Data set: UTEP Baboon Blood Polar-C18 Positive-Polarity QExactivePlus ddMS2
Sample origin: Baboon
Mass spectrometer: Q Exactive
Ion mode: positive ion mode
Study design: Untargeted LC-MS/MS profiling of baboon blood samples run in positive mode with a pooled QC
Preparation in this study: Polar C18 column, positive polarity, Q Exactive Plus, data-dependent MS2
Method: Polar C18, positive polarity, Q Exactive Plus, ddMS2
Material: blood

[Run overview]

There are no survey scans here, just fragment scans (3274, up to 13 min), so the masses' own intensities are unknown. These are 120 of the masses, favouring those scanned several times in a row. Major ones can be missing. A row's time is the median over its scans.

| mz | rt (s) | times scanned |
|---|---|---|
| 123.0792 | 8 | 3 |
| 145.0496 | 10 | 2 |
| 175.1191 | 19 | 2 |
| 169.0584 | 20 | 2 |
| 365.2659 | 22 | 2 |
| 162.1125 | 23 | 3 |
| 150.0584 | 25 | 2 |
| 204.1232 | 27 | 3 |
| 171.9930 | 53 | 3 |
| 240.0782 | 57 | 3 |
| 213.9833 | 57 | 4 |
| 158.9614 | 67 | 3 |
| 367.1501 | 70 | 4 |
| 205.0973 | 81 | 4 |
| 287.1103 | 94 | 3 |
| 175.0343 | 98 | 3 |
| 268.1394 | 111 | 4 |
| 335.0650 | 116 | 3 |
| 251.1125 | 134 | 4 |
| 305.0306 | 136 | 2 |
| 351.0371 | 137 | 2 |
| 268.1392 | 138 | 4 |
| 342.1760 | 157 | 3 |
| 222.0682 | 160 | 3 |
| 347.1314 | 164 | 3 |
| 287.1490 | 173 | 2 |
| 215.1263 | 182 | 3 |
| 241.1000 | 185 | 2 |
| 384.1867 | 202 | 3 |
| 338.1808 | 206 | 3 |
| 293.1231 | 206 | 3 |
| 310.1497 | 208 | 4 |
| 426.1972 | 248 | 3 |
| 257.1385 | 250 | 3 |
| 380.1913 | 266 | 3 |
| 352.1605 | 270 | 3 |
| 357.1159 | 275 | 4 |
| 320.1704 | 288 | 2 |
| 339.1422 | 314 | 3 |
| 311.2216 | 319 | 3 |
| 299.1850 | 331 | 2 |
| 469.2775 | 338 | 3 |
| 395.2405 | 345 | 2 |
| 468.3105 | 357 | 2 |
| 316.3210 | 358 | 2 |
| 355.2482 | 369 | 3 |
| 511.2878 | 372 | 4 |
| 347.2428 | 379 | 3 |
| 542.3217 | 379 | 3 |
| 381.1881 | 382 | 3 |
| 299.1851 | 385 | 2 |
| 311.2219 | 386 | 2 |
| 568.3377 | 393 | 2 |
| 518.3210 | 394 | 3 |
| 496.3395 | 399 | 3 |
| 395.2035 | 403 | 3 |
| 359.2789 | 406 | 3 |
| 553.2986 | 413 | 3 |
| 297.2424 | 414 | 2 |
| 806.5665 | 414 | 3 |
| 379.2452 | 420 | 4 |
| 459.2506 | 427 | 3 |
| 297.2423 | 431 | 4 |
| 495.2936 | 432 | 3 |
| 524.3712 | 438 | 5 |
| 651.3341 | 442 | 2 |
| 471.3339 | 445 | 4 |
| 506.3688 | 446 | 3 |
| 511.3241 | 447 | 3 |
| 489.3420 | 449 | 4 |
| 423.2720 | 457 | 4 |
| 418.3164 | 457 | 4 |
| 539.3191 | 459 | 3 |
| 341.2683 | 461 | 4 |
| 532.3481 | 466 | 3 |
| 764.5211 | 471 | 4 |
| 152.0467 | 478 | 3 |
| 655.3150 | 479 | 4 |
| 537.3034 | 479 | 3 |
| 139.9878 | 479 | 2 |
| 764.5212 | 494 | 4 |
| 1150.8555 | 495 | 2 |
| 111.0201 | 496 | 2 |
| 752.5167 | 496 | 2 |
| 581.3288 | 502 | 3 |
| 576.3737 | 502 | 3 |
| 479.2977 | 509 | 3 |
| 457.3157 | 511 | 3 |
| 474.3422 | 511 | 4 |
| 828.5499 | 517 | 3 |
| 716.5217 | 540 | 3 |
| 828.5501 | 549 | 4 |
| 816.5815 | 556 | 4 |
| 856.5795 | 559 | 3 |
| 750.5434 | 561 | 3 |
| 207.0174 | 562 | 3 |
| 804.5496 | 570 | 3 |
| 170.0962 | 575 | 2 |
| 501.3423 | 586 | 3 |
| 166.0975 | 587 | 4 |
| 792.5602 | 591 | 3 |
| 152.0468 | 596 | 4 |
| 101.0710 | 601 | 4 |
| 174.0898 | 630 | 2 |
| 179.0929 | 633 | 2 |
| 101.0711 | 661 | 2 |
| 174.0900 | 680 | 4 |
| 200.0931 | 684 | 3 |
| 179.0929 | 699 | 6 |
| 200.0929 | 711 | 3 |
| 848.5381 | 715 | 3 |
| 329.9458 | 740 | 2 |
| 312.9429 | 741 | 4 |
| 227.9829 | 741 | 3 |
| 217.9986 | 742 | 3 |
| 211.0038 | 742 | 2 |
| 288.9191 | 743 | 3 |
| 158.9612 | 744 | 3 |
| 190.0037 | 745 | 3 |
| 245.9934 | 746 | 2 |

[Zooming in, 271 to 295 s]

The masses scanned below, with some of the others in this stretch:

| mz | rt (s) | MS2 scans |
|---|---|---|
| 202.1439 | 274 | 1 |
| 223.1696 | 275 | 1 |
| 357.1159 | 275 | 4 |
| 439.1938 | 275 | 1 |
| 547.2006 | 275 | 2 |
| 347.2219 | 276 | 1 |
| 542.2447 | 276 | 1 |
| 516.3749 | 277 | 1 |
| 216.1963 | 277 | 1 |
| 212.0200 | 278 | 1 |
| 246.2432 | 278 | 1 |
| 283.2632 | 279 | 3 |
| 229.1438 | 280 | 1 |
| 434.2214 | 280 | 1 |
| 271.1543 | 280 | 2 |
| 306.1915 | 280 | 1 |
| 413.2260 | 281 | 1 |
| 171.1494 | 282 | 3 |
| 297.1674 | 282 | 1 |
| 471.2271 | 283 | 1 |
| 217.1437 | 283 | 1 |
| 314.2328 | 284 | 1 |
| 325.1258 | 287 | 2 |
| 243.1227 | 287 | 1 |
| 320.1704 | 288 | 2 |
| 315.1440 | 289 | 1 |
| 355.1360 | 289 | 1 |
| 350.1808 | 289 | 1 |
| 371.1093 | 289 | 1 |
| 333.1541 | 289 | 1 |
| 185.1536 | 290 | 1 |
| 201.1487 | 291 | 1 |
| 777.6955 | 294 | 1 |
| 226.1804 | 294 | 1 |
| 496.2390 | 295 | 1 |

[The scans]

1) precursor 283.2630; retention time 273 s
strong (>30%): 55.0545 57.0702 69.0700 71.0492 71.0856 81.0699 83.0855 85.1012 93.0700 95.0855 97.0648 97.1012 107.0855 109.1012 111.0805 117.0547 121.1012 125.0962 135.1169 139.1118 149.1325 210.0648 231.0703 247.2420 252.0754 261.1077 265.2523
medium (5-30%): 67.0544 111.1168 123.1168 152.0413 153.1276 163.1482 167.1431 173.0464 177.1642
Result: The ion is C18H35O2+. (p = 1.00).
Peaks: 55.0545 C4H7+; 57.0702 C4H9+; 67.0544 C5H7+; 69.0700 C5H9+; 71.0492 C4H7O+; 71.0856 C5H11+; 81.0699 C6H9+; 83.0855 C6H11+; 85.1012 C6H13+; 93.0700 C7H9+; 95.0855 C7H11+; 97.0648 C6H9O+; 97.1012 C7H13+; 107.0855 C8H11+; 109.1012 C8H13+; 111.0805 C7H11O+; 111.1168 C8H15+; 121.1012 C9H13+; 123.1168 C9H15+; 125.0962 C8H13O+; 135.1169 C10H15+; 139.1118 C9H15O+; 149.1325 C11H17+; 153.1276 C10H17O+; 167.1431 C11H19O+; 247.2420 C18H31+ (2 H2O lost); 265.2523 C18H33O+ (H2O lost)

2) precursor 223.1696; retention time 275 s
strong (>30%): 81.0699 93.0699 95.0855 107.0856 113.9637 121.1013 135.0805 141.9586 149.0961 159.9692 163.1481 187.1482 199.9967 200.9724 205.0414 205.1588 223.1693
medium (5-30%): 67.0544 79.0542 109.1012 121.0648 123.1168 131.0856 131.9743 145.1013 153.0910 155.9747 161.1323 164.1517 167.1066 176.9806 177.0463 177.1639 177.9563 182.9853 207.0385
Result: The ion is C14H23O2+. (p = 0.97).
Peaks: 67.0544 C5H7+; 79.0542 C6H7+; 81.0699 C6H9+; 93.0699 C7H9+; 95.0855 C7H11+; 107.0856 C8H11+; 109.1012 C8H13+; 121.0648 C8H9O+; 121.1013 C9H13+; 123.1168 C9H15+; 135.0805 C9H11O+ (C5H12O lost); 145.1013 C11H13+; 149.0961 C10H13O+ (C4H10O lost); 153.0910 C9H13O2+ (C5H10 lost); 161.1323 C12H17+ (C2H6O2 lost); 163.1481 C12H19+ (C2H4O2 lost); 167.1066 C10H15O2+ (C4H8 lost); 177.1639 C13H21+ (CH2O2 lost); 187.1482 C14H19+ (2 H2O lost); 205.1588 C14H21O+ (H2O lost); 223.1693 precursor

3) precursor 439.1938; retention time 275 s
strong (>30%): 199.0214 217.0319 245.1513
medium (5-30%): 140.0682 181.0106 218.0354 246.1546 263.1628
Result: C20H32NaO9+; most likely C20H32O9 as [M+Na]+. No structure assigned. (p = 0.96).
Peaks: 181.0106 C6H6NaO5+; 199.0214 C6H8NaO6+; 217.0319 C6H10NaO7+; 245.1513 C14H22NaO2+; 263.1628 C14H24NaO3+

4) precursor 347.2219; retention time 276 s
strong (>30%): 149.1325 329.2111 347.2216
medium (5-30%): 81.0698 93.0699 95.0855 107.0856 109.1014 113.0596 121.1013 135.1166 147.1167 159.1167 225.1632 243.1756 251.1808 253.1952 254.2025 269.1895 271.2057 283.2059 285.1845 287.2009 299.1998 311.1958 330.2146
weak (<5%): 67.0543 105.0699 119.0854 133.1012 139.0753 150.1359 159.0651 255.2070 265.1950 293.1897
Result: The ion is C21H31O4+. (p = 0.99).
Peaks: 67.0543 C5H7+; 81.0698 C6H9+; 93.0699 C7H9+; 95.0855 C7H11+; 105.0699 C8H9+; 107.0856 C8H11+; 109.1014 C8H13+; 113.0596 C6H9O2+; 119.0854 C9H11+; 121.1013 C9H13+; 133.1012 C10H13+; 135.1166 C10H15+; 139.0753 C8H11O2+; 147.1167 C11H15+; 149.1325 C11H17+; 159.0651 C7H11O4+; 159.1167 C12H15+; 225.1632 C17H21+; 253.1952 C19H25+ (C2H6O4 lost); 254.2025 C19H26+•; 265.1950 C20H25+; 269.1895 C19H25O+ (C2H6O3 lost); 271.2057 C19H27O+ (C2H4O3 lost); 283.2059 C20H27O+ (CH2O2 + H2O lost); 285.1845 C19H25O2+ (C2H6O2 lost); 287.2009 C19H27O2+ (C2H4O2 lost); 293.1897 C21H25O+ (3 H2O lost); 299.1998 C20H27O2+ (CH4O2 lost); 329.2111 C21H29O3+ (H2O lost); 347.2216 precursor

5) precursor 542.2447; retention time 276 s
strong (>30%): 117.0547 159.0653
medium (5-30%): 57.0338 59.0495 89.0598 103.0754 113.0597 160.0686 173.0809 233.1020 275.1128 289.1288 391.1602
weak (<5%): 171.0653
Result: C22H40NO14+; most likely C22H36O14 as [M+NH4]+. No structure assigned. (p = 0.95).
Peaks: 57.0338 C3H5O+; 59.0495 C3H7O+; 89.0598 C4H9O2+; 103.0754 C5H11O2+; 113.0597 C6H9O2+; 117.0547 C5H9O3+; 159.0653 C7H11O4+; 171.0653 C8H11O4+; 173.0809 C8H13O4+; 233.1020 C10H17O6+; 275.1128 C12H19O7+; 289.1288 C13H21O7+; 391.1602 C17H27O10+

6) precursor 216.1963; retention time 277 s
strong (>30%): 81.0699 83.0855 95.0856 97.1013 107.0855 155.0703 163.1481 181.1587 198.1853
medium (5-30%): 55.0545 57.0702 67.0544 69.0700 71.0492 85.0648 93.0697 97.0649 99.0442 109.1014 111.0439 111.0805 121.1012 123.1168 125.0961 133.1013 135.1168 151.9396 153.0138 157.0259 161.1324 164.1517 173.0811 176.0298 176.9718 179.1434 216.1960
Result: The ion is C12H26NO2+. (p = 1.00).
Peaks: 55.0545 C4H7+; 57.0702 C4H9+; 67.0544 C5H7+; 69.0700 C5H9+; 71.0492 C4H7O+; 81.0699 C6H9+; 83.0855 C6H11+; 85.0648 C5H9O+; 93.0697 C7H9+; 95.0856 C7H11+; 97.0649 C6H9O+; 97.1013 C7H13+; 99.0442 C5H7O2+; 107.0855 C8H11+; 109.1014 C8H13+; 111.0805 C7H11O+; 121.1012 C9H13+; 123.1168 C9H15+; 135.1168 C10H15+; 163.1481 C12H19+ (2 H2O + NH3 lost); 181.1587 C12H21O+ (H2O + NH3 lost); 198.1853 C12H24NO+ (H2O lost); 216.1960 precursor

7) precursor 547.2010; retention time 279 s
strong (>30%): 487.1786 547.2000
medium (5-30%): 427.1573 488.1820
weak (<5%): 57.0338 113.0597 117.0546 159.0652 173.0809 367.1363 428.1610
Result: Comes out with scan 5, and the two masses fit one molecule, C22H36O14, as [M+NH4]+ there and [M+Na]+ here. The ion is then C22H36NaO14+.
Peaks: 57.0338 C3H5O+; 113.0597 C6H9O2+; 117.0546 C5H9O3+; 159.0652 C7H11O4+; 173.0809 C8H13O4+; 367.1363 C16H24NaO8+; 427.1573 C18H28NaO10+; 487.1786 C20H32NaO12+ (C2H4O2 lost); 547.2000 precursor

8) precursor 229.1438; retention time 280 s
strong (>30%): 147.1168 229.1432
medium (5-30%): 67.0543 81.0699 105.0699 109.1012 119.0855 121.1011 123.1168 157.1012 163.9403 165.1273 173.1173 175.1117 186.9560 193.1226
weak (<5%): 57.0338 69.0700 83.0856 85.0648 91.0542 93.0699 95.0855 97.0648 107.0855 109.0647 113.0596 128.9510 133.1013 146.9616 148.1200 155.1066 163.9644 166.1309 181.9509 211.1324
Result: C12H20O4, [M+H]+: FA 12:2;O2 or an isomer (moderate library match). Only the carbons, unsaturation and extra oxygens of the chain are known.
Peaks: 57.0338 C3H5O+; 67.0543 C5H7+; 69.0700 C5H9+; 81.0699 C6H9+; 83.0856 C6H11+; 85.0648 C5H9O+; 91.0542 C7H7+; 93.0699 C7H9+; 95.0855 C7H11+; 97.0648 C6H9O+; 105.0699 C8H9+; 107.0855 C8H11+; 109.0647 C7H9O+; 109.1012 C8H13+; 113.0596 C6H9O2+; 119.0855 C9H11+; 121.1011 C9H13+; 123.1168 C9H15+; 133.1013 C10H13+; 147.1168 C11H15+; 157.1012 C12H13+; 165.1273 C11H17O+ (CH2O2 + H2O lost); 175.1117 C12H15O+ (3 H2O lost); 193.1226 C12H17O2+ (2 H2O lost); 229.1432 precursor

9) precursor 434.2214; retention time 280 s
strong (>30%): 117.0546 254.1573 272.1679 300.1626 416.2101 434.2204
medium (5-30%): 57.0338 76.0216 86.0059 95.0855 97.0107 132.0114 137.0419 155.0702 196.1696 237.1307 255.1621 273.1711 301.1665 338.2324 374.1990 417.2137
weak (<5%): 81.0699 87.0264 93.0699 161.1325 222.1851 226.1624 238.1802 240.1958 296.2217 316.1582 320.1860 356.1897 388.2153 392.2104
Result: Neutral losses: H2O to 416.2101, C6H10O5 to 272.1679, C6H12O6 to 254.1573. Fragments with one fitting formula: 161.1325 C12H17+, 155.0702 C8H11O3+, 117.0546 C5H9O3+, 95.0855 C7H11+, 81.0699 C6H9+, 57.0338 C3H5O+. Ranked ion formulas (unconfirmed): C20H36NO7S+ 0.32.

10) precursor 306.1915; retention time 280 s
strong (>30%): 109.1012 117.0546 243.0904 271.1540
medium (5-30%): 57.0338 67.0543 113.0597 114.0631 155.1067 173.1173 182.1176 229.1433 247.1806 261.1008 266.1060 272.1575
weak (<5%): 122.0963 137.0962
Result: Neutral losses: H2O + NH3 to 271.1540. Fragments with one fitting formula: 173.1173 C9H17O3+, 155.1067 C9H15O2+, 117.0546 C5H9O3+, 113.0597 C6H9O2+, 109.1012 C8H13+, 67.0543 C5H7+, 57.0338 C3H5O+. Ranked ion formulas (unconfirmed): C14H28NO6+ 0.12.

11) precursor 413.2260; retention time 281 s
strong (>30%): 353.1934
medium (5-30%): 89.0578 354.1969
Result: No confident match or formula.

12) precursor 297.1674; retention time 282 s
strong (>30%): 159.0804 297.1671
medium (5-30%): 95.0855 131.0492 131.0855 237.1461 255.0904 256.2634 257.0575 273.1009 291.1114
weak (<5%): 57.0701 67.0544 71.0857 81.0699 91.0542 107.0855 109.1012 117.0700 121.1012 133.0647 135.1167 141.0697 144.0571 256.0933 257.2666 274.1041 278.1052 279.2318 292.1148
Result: Best ion formula, uncertain: C14H26NaO5+. The call may need more than this one scan.

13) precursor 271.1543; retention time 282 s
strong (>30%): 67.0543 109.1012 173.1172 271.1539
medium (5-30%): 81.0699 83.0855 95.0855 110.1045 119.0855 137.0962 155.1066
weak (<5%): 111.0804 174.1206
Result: C14H23O5+; most likely C14H22O5 as [M+H]+. No structure assigned. (p = 0.78).
Peaks: 67.0543 C5H7+; 81.0699 C6H9+; 83.0855 C6H11+; 95.0855 C7H11+; 109.1012 C8H13+; 111.0804 C7H11O+; 119.0855 C9H11+; 137.0962 C9H13O+; 155.1066 C9H15O2+; 173.1172 C9H17O3+ (C5H6O2 lost); 271.1539 precursor

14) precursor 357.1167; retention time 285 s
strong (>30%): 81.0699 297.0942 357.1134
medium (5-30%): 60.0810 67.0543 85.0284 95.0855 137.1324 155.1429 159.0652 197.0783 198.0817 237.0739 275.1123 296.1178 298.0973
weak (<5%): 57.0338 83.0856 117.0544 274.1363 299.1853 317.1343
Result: Fragments with one fitting formula: 155.1429 C10H19O+, 137.1324 C10H17+, 95.0855 C7H11+, 85.0284 C4H5O2+, 81.0699 C6H9+, 67.0543 C5H7+, 60.0810 C3H10N+.

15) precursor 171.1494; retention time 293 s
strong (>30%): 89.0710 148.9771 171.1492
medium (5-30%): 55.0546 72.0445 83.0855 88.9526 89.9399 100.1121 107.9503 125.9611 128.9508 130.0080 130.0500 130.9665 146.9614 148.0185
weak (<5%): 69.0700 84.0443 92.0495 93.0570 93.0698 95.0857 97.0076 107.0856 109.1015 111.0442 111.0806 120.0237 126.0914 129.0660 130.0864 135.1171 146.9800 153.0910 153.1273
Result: Best ion formula, uncertain: C9H19N2O+.

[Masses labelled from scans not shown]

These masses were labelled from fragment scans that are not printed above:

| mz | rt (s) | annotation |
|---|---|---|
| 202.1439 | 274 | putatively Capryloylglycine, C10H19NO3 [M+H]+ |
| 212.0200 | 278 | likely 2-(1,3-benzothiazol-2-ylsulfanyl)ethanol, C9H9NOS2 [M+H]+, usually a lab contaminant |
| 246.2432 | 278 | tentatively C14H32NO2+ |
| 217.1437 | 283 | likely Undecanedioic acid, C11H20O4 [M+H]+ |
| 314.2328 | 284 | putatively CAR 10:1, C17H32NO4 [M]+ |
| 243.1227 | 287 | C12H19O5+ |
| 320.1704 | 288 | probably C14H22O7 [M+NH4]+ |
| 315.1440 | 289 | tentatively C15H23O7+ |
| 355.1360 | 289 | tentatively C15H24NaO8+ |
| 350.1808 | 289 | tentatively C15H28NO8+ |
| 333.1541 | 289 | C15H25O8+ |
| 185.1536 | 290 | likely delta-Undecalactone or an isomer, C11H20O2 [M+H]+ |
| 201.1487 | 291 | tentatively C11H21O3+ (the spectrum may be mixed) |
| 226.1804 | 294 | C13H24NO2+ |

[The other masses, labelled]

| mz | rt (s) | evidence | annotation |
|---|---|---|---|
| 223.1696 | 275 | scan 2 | C14H23O2+ |
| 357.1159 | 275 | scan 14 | unknown |
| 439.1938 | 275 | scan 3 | probably C20H32O9 [M+Na]+ |
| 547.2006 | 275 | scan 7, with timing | probably [M+Na]+ of the molecule that gives 542.2447 (C22H36O14) |
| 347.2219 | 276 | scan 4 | C21H31O4+ |
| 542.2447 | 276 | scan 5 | probably C22H36O14 [M+NH4]+ |
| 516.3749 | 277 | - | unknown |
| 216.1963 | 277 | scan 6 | C12H26NO2+ |
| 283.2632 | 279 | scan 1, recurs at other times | C18H35O2+ (perhaps background, or a peak's tail) |
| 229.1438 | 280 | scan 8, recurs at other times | tentatively FA 12:2;O2 or an isomer, C12H20O4 [M+H]+ (perhaps background, or a peak's tail) |
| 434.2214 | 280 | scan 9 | unknown |
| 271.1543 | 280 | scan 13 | probably C14H22O5 [M+H]+ |
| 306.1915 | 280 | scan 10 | unknown |
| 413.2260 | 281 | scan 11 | unknown |
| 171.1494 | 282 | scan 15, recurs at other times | tentatively C9H19N2O+ (perhaps background, or a peak's tail) |
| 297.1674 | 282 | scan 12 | tentatively C14H26NaO5+ |
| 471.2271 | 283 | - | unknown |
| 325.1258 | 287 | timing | probably [M+Na]+ of the molecule that gives 320.1704 (C14H22O7) |
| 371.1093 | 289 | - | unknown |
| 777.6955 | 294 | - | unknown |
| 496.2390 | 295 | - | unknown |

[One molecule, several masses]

- At 276 s, 2 masses probably come from one molecule, C22H36O14: 542.2447 [M+NH4]+ and 547.2006 [M+Na]+.
- At 288 s, 2 masses probably come from one molecule, C14H22O7: 320.1704 [M+NH4]+ and 325.1258 [M+Na]+.